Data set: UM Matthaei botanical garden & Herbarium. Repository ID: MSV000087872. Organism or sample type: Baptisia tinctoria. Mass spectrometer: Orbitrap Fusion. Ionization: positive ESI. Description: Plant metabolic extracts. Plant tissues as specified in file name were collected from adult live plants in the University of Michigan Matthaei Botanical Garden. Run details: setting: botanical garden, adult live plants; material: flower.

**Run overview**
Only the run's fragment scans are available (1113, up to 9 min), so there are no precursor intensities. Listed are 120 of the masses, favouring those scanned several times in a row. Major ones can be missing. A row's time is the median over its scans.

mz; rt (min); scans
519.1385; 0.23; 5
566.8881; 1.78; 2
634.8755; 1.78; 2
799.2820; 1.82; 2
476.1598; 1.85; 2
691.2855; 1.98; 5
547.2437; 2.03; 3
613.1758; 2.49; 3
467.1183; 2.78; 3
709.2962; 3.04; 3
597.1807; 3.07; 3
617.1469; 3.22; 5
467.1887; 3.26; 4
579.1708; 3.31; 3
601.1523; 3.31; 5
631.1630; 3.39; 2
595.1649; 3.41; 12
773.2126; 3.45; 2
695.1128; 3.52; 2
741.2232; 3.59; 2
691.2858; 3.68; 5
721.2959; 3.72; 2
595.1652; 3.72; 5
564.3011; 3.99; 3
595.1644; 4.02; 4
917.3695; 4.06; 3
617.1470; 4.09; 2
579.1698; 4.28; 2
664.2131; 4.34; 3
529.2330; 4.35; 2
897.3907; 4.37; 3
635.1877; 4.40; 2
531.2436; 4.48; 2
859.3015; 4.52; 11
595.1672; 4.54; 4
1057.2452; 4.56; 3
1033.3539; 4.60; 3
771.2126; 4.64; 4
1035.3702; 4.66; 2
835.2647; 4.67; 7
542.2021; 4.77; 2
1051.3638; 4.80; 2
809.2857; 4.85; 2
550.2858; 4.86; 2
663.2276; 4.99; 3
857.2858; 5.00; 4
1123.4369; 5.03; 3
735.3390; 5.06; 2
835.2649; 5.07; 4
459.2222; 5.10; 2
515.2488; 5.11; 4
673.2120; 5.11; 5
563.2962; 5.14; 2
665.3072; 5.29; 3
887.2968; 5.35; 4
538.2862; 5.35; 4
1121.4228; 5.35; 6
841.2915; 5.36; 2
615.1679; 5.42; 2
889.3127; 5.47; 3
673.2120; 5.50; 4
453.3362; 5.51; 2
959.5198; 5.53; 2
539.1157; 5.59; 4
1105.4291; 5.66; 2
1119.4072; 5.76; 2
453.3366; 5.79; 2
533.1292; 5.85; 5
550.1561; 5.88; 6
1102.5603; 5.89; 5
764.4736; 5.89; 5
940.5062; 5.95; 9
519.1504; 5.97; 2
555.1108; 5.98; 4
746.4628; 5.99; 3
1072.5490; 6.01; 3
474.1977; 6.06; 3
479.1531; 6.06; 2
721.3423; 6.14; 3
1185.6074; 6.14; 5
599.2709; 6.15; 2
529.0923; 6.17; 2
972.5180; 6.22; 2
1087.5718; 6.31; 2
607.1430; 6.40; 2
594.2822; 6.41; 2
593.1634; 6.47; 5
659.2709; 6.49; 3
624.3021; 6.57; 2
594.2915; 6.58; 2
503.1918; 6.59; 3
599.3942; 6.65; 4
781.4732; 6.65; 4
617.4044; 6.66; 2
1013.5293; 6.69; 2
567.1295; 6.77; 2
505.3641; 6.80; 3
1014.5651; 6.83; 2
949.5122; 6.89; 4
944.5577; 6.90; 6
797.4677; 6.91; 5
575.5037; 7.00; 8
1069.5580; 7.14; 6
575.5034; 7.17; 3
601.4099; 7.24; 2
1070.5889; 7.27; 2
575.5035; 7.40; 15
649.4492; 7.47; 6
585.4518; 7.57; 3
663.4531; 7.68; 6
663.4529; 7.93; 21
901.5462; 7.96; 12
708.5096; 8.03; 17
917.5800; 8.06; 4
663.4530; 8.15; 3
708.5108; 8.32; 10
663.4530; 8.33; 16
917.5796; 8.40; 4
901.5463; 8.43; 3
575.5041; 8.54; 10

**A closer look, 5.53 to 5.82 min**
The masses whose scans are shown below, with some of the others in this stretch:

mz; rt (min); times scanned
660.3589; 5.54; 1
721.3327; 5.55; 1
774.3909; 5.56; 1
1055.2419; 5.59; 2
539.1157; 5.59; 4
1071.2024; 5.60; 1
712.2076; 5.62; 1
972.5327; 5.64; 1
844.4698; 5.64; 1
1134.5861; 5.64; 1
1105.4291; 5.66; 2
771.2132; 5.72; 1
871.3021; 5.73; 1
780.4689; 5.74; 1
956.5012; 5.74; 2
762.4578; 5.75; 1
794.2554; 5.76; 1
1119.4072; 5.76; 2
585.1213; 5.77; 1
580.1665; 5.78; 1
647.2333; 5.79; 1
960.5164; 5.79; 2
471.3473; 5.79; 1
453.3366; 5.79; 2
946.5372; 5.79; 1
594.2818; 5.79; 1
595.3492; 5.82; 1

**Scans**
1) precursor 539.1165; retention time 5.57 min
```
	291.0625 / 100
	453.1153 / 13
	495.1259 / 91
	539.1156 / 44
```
Tentatively 6'-Malonyl Ononin, COc1ccc(-c2coc3cc(OC4OC(COC(=O)CC(=O)O)C(O)C(O)C4O)ccc3c2=O)cc1 or a related isomer (C25H24O12, [M+Na]+). Confidence 0.64.
Peak assignments:
  539.1156: C25H24NaO12+ (precursor)
  495.1259: C24H24NaO10+ (CO2 lost)
  453.1153: C22H22NaO9+ (C3H2O3 lost)
  291.0625: C16H12NaO4+

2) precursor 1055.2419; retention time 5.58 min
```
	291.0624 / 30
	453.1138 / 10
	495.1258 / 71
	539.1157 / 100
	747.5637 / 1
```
Appears at about the same time as scan 1, and together they fit one molecule, C25H24O12, as [M+Na]+ there and [2M+Na]+ here. That would make the ion C50H48NaO24+.
Peak assignments:
  495.1258: C24H24NaO10+
  291.0624: C16H12NaO4+

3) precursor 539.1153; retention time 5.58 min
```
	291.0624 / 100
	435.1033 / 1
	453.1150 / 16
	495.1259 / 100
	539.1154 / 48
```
Tentatively 6'-Malonyl Ononin, COc1ccc(-c2coc3cc(OC4OC(COC(=O)CC(=O)O)C(O)C(O)C4O)ccc3c2=O)cc1 or a related isomer (C25H24O12, [M+Na]+). Confidence 0.64.
Peak assignments:
  539.1154: C25H24NaO12+ (precursor)
  495.1259: C24H24NaO10+ (CO2 lost)
  453.1150: C22H22NaO9+ (C3H2O3 lost)
  291.0624: C16H12NaO4+

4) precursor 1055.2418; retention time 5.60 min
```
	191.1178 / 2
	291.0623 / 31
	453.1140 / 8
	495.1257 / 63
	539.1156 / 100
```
Elutes with scan 1, and together they fit one molecule, C25H24O12, as [M+Na]+ there and [2M+Na]+ here. That would make the ion C50H48NaO24+.

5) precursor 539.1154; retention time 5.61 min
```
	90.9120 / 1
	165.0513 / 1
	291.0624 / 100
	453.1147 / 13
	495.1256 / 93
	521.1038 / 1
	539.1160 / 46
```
Tentatively 6'-Malonyl Ononin, COc1ccc(-c2coc3cc(OC4OC(COC(=O)CC(=O)O)C(O)C(O)C4O)ccc3c2=O)cc1 or a related isomer (C25H24O12, [M+Na]+). Confidence 0.64.
Peak assignments:
  539.1160: C25H24NaO12+ (precursor)
  495.1256: C24H24NaO10+ (CO2 lost)
  453.1147: C22H22NaO9+ (C3H2O3 lost)
  291.0624: C16H12NaO4+

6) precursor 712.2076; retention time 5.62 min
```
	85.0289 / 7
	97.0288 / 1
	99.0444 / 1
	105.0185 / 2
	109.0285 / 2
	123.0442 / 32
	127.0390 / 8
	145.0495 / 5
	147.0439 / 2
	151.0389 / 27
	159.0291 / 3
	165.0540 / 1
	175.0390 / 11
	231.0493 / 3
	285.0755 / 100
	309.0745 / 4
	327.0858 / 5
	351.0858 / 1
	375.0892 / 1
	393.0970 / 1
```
Ion C31H38NO18+, likely [M+NH4]+ of C31H34O18; structure open. Confidence 0.96.
Peak assignments:
  327.0858: C18H15O6+
  285.0755: C16H13O5+
  175.0390: C10H7O3+
  151.0389: C8H7O3+
  145.0495: C6H9O4+
  127.0390: C6H7O3+
  123.0442: C7H7O2+
  85.0289: C4H5O2+

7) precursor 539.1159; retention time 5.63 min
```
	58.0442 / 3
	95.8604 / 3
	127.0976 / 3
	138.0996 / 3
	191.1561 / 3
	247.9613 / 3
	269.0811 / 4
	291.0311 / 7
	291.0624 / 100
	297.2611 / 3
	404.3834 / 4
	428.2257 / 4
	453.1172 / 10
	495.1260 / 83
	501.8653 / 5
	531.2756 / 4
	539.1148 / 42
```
Tentatively 6'-Malonyl Ononin, COc1ccc(-c2coc3cc(OC4OC(COC(=O)CC(=O)O)C(O)C(O)C4O)ccc3c2=O)cc1 or a related isomer (C25H24O12, [M+Na]+). Confidence 0.62.
Peak assignments:
  539.1148: C25H24NaO12+ (precursor)
  495.1260: C24H24NaO10+ (CO2 lost)
  453.1172: C24H21O9+ (CH3NaO3 lost)
  291.0624: C16H12NaO4+

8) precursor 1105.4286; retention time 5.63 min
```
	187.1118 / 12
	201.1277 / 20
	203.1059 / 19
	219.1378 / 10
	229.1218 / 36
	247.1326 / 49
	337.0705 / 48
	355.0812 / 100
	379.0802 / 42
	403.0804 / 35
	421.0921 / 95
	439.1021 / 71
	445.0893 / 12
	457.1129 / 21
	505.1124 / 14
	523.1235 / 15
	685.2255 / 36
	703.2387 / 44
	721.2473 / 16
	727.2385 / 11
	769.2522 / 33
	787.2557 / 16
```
Not annotated.

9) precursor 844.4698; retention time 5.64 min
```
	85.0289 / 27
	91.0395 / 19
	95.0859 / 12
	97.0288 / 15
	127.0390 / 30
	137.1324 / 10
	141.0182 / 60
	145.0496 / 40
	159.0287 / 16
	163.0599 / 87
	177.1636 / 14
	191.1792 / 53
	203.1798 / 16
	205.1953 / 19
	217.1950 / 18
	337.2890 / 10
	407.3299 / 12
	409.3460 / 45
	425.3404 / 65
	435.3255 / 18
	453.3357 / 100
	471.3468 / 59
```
Ion C42H70NO16+, likely [M+NH4]+ of C42H66O16; structure open. Confidence 0.95.
Peak assignments:
  471.3468: C30H47O4+
  453.3357: C30H45O3+
  435.3255: C30H43O2+
  425.3404: C29H45O2+
  409.3460: C29H45O+
  407.3299: C29H43O+
  337.2890: C25H37+
  217.1950: C16H25+
  205.1953: C15H25+
  203.1798: C15H23+
  191.1792: C14H23+
  177.1636: C13H21+
  163.0599: C6H11O5+
  159.0287: C6H7O5+
  145.0496: C6H9O4+
  141.0182: C6H5O4+
  137.1324: C10H17+
  127.0390: C6H7O3+
  97.0288: C5H5O2+
  95.0859: C7H11+
  91.0395: C3H7O3+
  85.0289: C4H5O2+

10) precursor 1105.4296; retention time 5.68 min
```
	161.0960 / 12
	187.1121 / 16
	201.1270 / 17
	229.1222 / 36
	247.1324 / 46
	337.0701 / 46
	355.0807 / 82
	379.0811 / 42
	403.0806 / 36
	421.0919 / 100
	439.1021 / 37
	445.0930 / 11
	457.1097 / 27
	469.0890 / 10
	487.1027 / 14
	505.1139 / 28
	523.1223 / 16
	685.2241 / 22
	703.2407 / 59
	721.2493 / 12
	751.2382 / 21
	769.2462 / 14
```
No annotation.

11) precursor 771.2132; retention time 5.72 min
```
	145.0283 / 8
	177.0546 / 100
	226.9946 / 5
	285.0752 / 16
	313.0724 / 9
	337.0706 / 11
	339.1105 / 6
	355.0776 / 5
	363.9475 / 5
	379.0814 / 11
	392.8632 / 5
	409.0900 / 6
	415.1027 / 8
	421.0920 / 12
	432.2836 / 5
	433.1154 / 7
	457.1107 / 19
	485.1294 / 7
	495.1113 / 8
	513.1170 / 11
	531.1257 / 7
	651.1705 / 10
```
Composition C37H39O18+; not identified further. Confidence 1.00.
Peak assignments:
  651.1705: C33H31O14+ (C4H8O4 lost)
  513.1170: C29H21O9+
  485.1294: C21H25O13+
  421.0920: C23H17O8+
  415.1027: C21H19O9+
  379.0814: C21H15O7+
  337.0706: C19H13O6+
  285.0752: C16H13O5+
  177.0546: C10H9O3+
  145.0283: C9H5O2+

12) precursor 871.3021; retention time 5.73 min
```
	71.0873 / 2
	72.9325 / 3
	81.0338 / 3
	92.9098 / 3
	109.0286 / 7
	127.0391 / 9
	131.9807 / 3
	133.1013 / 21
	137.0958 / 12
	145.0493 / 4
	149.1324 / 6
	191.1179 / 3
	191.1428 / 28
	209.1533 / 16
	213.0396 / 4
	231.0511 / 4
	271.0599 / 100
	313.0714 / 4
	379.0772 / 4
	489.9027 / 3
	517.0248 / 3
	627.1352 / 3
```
Tentative composition C42H48N4NaO15+. This ion alone may not settle the call. Confidence 0.51.
Peak assignments:
  379.0772: C16H15N2O9+
  231.0511: C10H7N4O3+
  209.1533: C13H21O2+
  191.1428: C13H19O+
  149.1324: C11H17+
  137.0958: C9H13O+
  133.1013: C10H13+
  127.0391: C6H7O3+
  109.0286: C6H5O2+

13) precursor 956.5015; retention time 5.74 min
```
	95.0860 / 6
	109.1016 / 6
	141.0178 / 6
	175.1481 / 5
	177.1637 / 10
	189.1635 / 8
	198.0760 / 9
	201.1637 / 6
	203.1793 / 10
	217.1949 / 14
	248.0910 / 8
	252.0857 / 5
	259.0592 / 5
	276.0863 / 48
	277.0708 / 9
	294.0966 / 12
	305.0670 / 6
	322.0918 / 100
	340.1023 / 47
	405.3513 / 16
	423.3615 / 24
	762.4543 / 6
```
Small ions: 109.1016 C8H13+, 95.0860 C7H11+.

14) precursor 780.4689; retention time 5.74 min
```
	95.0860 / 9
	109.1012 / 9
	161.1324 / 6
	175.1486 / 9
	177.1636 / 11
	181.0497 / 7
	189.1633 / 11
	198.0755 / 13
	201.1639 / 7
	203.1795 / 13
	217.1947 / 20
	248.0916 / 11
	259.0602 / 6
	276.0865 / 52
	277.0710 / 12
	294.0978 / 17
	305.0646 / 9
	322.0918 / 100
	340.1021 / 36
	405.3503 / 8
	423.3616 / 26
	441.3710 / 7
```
Small ions: 161.1324 C12H17+, 109.1012 C8H13+, 95.0860 C7H11+.

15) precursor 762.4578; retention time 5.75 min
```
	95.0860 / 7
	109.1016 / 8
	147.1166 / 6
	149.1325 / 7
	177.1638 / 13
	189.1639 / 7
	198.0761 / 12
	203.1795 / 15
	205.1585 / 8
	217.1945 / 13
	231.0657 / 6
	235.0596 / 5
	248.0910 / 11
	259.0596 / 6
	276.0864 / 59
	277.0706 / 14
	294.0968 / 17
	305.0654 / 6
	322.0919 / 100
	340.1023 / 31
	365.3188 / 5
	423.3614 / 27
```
Small ions: 149.1325 C11H17+, 147.1166 C11H15+, 109.1016 C8H13+, 95.0860 C7H11+.

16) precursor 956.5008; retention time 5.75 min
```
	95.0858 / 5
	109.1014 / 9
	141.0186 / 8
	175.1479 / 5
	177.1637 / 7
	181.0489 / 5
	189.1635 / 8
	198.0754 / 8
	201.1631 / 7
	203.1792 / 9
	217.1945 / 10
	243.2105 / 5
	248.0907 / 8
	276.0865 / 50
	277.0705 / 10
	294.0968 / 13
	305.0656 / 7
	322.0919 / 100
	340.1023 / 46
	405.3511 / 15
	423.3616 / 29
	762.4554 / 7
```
Small ions: 141.0186 C6H5O4+, 109.1014 C8H13+.

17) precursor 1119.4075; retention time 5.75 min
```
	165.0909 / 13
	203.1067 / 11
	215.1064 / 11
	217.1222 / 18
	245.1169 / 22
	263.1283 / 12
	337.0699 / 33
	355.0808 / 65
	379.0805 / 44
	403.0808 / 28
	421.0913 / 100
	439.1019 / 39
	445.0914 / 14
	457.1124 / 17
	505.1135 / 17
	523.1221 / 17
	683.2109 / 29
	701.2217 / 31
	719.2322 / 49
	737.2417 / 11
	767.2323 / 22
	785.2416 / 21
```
No confident match or formula.

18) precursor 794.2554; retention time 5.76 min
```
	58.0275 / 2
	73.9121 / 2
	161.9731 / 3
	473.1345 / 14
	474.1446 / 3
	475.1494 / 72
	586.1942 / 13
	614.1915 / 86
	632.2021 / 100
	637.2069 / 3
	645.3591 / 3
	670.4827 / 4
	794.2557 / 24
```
Mass differences fit C6H10O5 to 632.2021, C6H12O6 to 614.1915.

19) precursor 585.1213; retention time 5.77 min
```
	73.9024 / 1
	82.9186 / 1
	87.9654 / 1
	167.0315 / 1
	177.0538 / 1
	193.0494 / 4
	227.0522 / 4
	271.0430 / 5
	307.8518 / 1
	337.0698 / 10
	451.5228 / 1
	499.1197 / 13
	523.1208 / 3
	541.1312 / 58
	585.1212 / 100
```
Ion C26H26NaO14+, likely [M+Na]+ of C26H26O14; structure open. Confidence 0.96.
Peak assignments:
  585.1212: C26H26NaO14+ (precursor)
  541.1312: C25H26NaO12+ (CO2 lost)
  523.1208: C25H24NaO11+ (CH2O3 lost)
  499.1197: C23H24NaO11+ (C3H2O3 lost)
  337.0698: C19H13O6+
  271.0430: C9H12NaO8+
  227.0522: C8H12NaO6+
  193.0494: C10H9O4+

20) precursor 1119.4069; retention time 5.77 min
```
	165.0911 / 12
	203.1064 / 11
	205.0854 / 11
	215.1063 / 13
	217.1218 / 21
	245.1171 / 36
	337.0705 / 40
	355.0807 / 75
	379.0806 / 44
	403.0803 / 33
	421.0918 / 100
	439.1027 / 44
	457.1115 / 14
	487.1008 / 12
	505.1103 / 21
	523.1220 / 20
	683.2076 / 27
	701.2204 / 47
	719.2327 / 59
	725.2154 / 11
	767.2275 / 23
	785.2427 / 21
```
Small ions: 165.0911 C10H13O2+.

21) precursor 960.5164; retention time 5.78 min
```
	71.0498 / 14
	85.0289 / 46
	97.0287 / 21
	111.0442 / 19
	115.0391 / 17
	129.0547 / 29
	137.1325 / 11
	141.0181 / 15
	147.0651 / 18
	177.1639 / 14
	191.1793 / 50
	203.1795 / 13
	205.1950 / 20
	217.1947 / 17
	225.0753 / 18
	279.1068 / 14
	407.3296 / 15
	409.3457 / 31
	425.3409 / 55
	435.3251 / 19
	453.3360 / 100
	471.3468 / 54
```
Ion C47H78NO19+, likely [M+NH4]+ of C47H74O19; structure open. Confidence 0.98.
Peak assignments:
  471.3468: C30H47O4+
  453.3360: C30H45O3+
  435.3251: C30H43O2+
  425.3409: C29H45O2+
  409.3457: C29H45O+
  407.3296: C29H43O+
  279.1068: C11H19O8+
  225.0753: C11H13O5+
  217.1947: C16H25+
  205.1950: C15H25+
  203.1795: C15H23+
  191.1793: C14H23+
  177.1639: C13H21+
  147.0651: C6H11O4+
  141.0181: C6H5O4+
  137.1325: C10H17+
  129.0547: C6H9O3+
  115.0391: C5H7O3+
  111.0442: C6H7O2+
  97.0287: C5H5O2+
  85.0289: C4H5O2+
  71.0498: C4H7O+

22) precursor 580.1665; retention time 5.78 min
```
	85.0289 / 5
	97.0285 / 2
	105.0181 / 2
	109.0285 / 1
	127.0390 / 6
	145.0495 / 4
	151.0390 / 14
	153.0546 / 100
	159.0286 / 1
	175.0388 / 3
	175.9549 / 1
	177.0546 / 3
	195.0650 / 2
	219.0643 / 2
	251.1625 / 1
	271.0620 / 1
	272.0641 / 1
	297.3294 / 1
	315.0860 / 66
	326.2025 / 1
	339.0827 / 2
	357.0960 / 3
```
Elutes with scan 19, and the two masses fit one molecule, C26H26O14, as [M+Na]+ there and [M+NH4]+ here. The ion is then C26H30NO14+.
Peak assignments:
  357.0960: C19H17O7+
  315.0860: C17H15O6+
  177.0546: C10H9O3+
  175.0388: C10H7O3+
  159.0286: C6H7O5+
  153.0546: C8H9O3+
  151.0390: C8H7O3+
  145.0495: C6H9O4+
  127.0390: C6H7O3+
  105.0181: C3H5O4+
  97.0285: C5H5O2+
  85.0289: C4H5O2+

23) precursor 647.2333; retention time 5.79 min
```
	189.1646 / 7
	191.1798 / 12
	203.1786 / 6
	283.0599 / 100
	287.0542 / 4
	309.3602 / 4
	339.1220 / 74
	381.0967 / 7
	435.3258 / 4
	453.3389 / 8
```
Ion C32H39O14+, likely [M+H]+ of C32H38O14; structure open. Confidence 0.72.
Candidates for C32H38O14 [M+H]+, with the chance of each:
  3'-Prenylapigenin 7-[rhamnosyl-(1->6)-glucoside], CC(C)=CCc1cc(-c2cc(=O)c3c(O)cc(OC4OC(COC5OC(C)C(O)C(O)C5O)C(O)C(O)C4O)cc3o2)ccc1O (0.42)
  something else (0.58)
Peak assignments:
  381.0967: C21H17O7+
  339.1220: C20H19O5+
  283.0599: C16H11O5+
  203.1786: C15H23+
  191.1798: C14H23+
  189.1646: C14H21+

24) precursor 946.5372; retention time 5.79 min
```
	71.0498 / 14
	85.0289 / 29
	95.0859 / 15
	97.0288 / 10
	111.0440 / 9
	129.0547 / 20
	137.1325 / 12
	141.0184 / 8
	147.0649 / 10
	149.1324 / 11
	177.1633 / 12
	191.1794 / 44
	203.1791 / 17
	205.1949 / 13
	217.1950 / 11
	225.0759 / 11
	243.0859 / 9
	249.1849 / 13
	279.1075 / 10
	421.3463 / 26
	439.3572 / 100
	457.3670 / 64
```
Tentative composition C47H80NO18+. Confidence 0.83.
Peak assignments:
  457.3670: C30H49O3+
  439.3572: C30H47O2+
  421.3463: C30H45O+
  279.1075: C11H19O8+
  249.1849: C16H25O2+
  243.0859: C11H15O6+
  225.0759: C11H13O5+
  217.1950: C16H25+
  205.1949: C15H25+
  203.1791: C15H23+
  191.1794: C14H23+
  177.1633: C13H21+
  149.1324: C11H17+
  147.0649: C6H11O4+
  141.0184: C6H5O4+
  137.1325: C10H17+
  129.0547: C6H9O3+
  111.0440: C6H7O2+
  97.0288: C5H5O2+
  95.0859: C7H11+
  85.0289: C4H5O2+
  71.0498: C4H7O+

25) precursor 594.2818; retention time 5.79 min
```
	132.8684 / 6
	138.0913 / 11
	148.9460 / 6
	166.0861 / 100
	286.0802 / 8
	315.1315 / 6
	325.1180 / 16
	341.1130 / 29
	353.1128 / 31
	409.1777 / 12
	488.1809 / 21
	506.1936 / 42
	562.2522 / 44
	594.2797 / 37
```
Tentative composition C32H40N3O8+. Confidence 0.55.
Peak assignments:
  594.2797: C32H40N3O8+ (precursor)
  353.1128: C19H17N2O5+
  341.1130: C18H17N2O5+
  325.1180: C18H17N2O4+
  166.0861: C9H12NO2+
  138.0913: C8H12NO+

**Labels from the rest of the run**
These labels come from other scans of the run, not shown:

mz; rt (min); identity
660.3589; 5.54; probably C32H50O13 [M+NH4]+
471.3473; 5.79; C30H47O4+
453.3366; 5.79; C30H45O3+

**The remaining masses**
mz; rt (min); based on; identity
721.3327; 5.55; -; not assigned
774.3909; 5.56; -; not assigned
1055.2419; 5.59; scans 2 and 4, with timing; probably [2M+Na]+ of the molecule that gives 539.1157 (tentatively 6'-Malonyl Ononin or an isomer)
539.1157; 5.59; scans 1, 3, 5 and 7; tentatively 6'-Malonyl Ononin or an isomer, C25H24O12 [M+Na]+
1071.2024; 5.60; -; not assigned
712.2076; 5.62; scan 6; probably C31H34O18 [M+NH4]+
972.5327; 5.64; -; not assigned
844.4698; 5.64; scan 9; probably C42H66O16 [M+NH4]+
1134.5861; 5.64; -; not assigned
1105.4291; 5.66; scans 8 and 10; not assigned
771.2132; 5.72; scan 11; C37H39O18+
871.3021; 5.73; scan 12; tentatively C42H48N4NaO15+
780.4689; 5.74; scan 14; not assigned
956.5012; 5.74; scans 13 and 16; not assigned
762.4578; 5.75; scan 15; not assigned
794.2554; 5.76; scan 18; not assigned
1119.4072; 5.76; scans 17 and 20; not assigned
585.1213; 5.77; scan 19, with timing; probably [M+Na]+ of the molecule that gives 580.1665 (C26H26O14)
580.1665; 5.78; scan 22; probably C26H26O14 [M+NH4]+
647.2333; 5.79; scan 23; probably C32H38O14 [M+H]+
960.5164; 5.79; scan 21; probably C47H74O19 [M+NH4]+
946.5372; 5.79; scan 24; tentatively C47H80NO18+
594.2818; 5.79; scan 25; tentatively C32H40N3O8+
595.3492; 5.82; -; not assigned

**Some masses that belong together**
- At 5.59 min, 2 masses probably come from one molecule, tentatively 6'-Malonyl Ononin or an isomer (C25H24O12): 539.1157 [M+Na]+ and 1055.2419 [2M+Na]+.
- At 5.78 min, 2 masses probably come from one molecule, C26H26O14: 580.1665 [M+NH4]+ and 585.1213 [M+Na]+.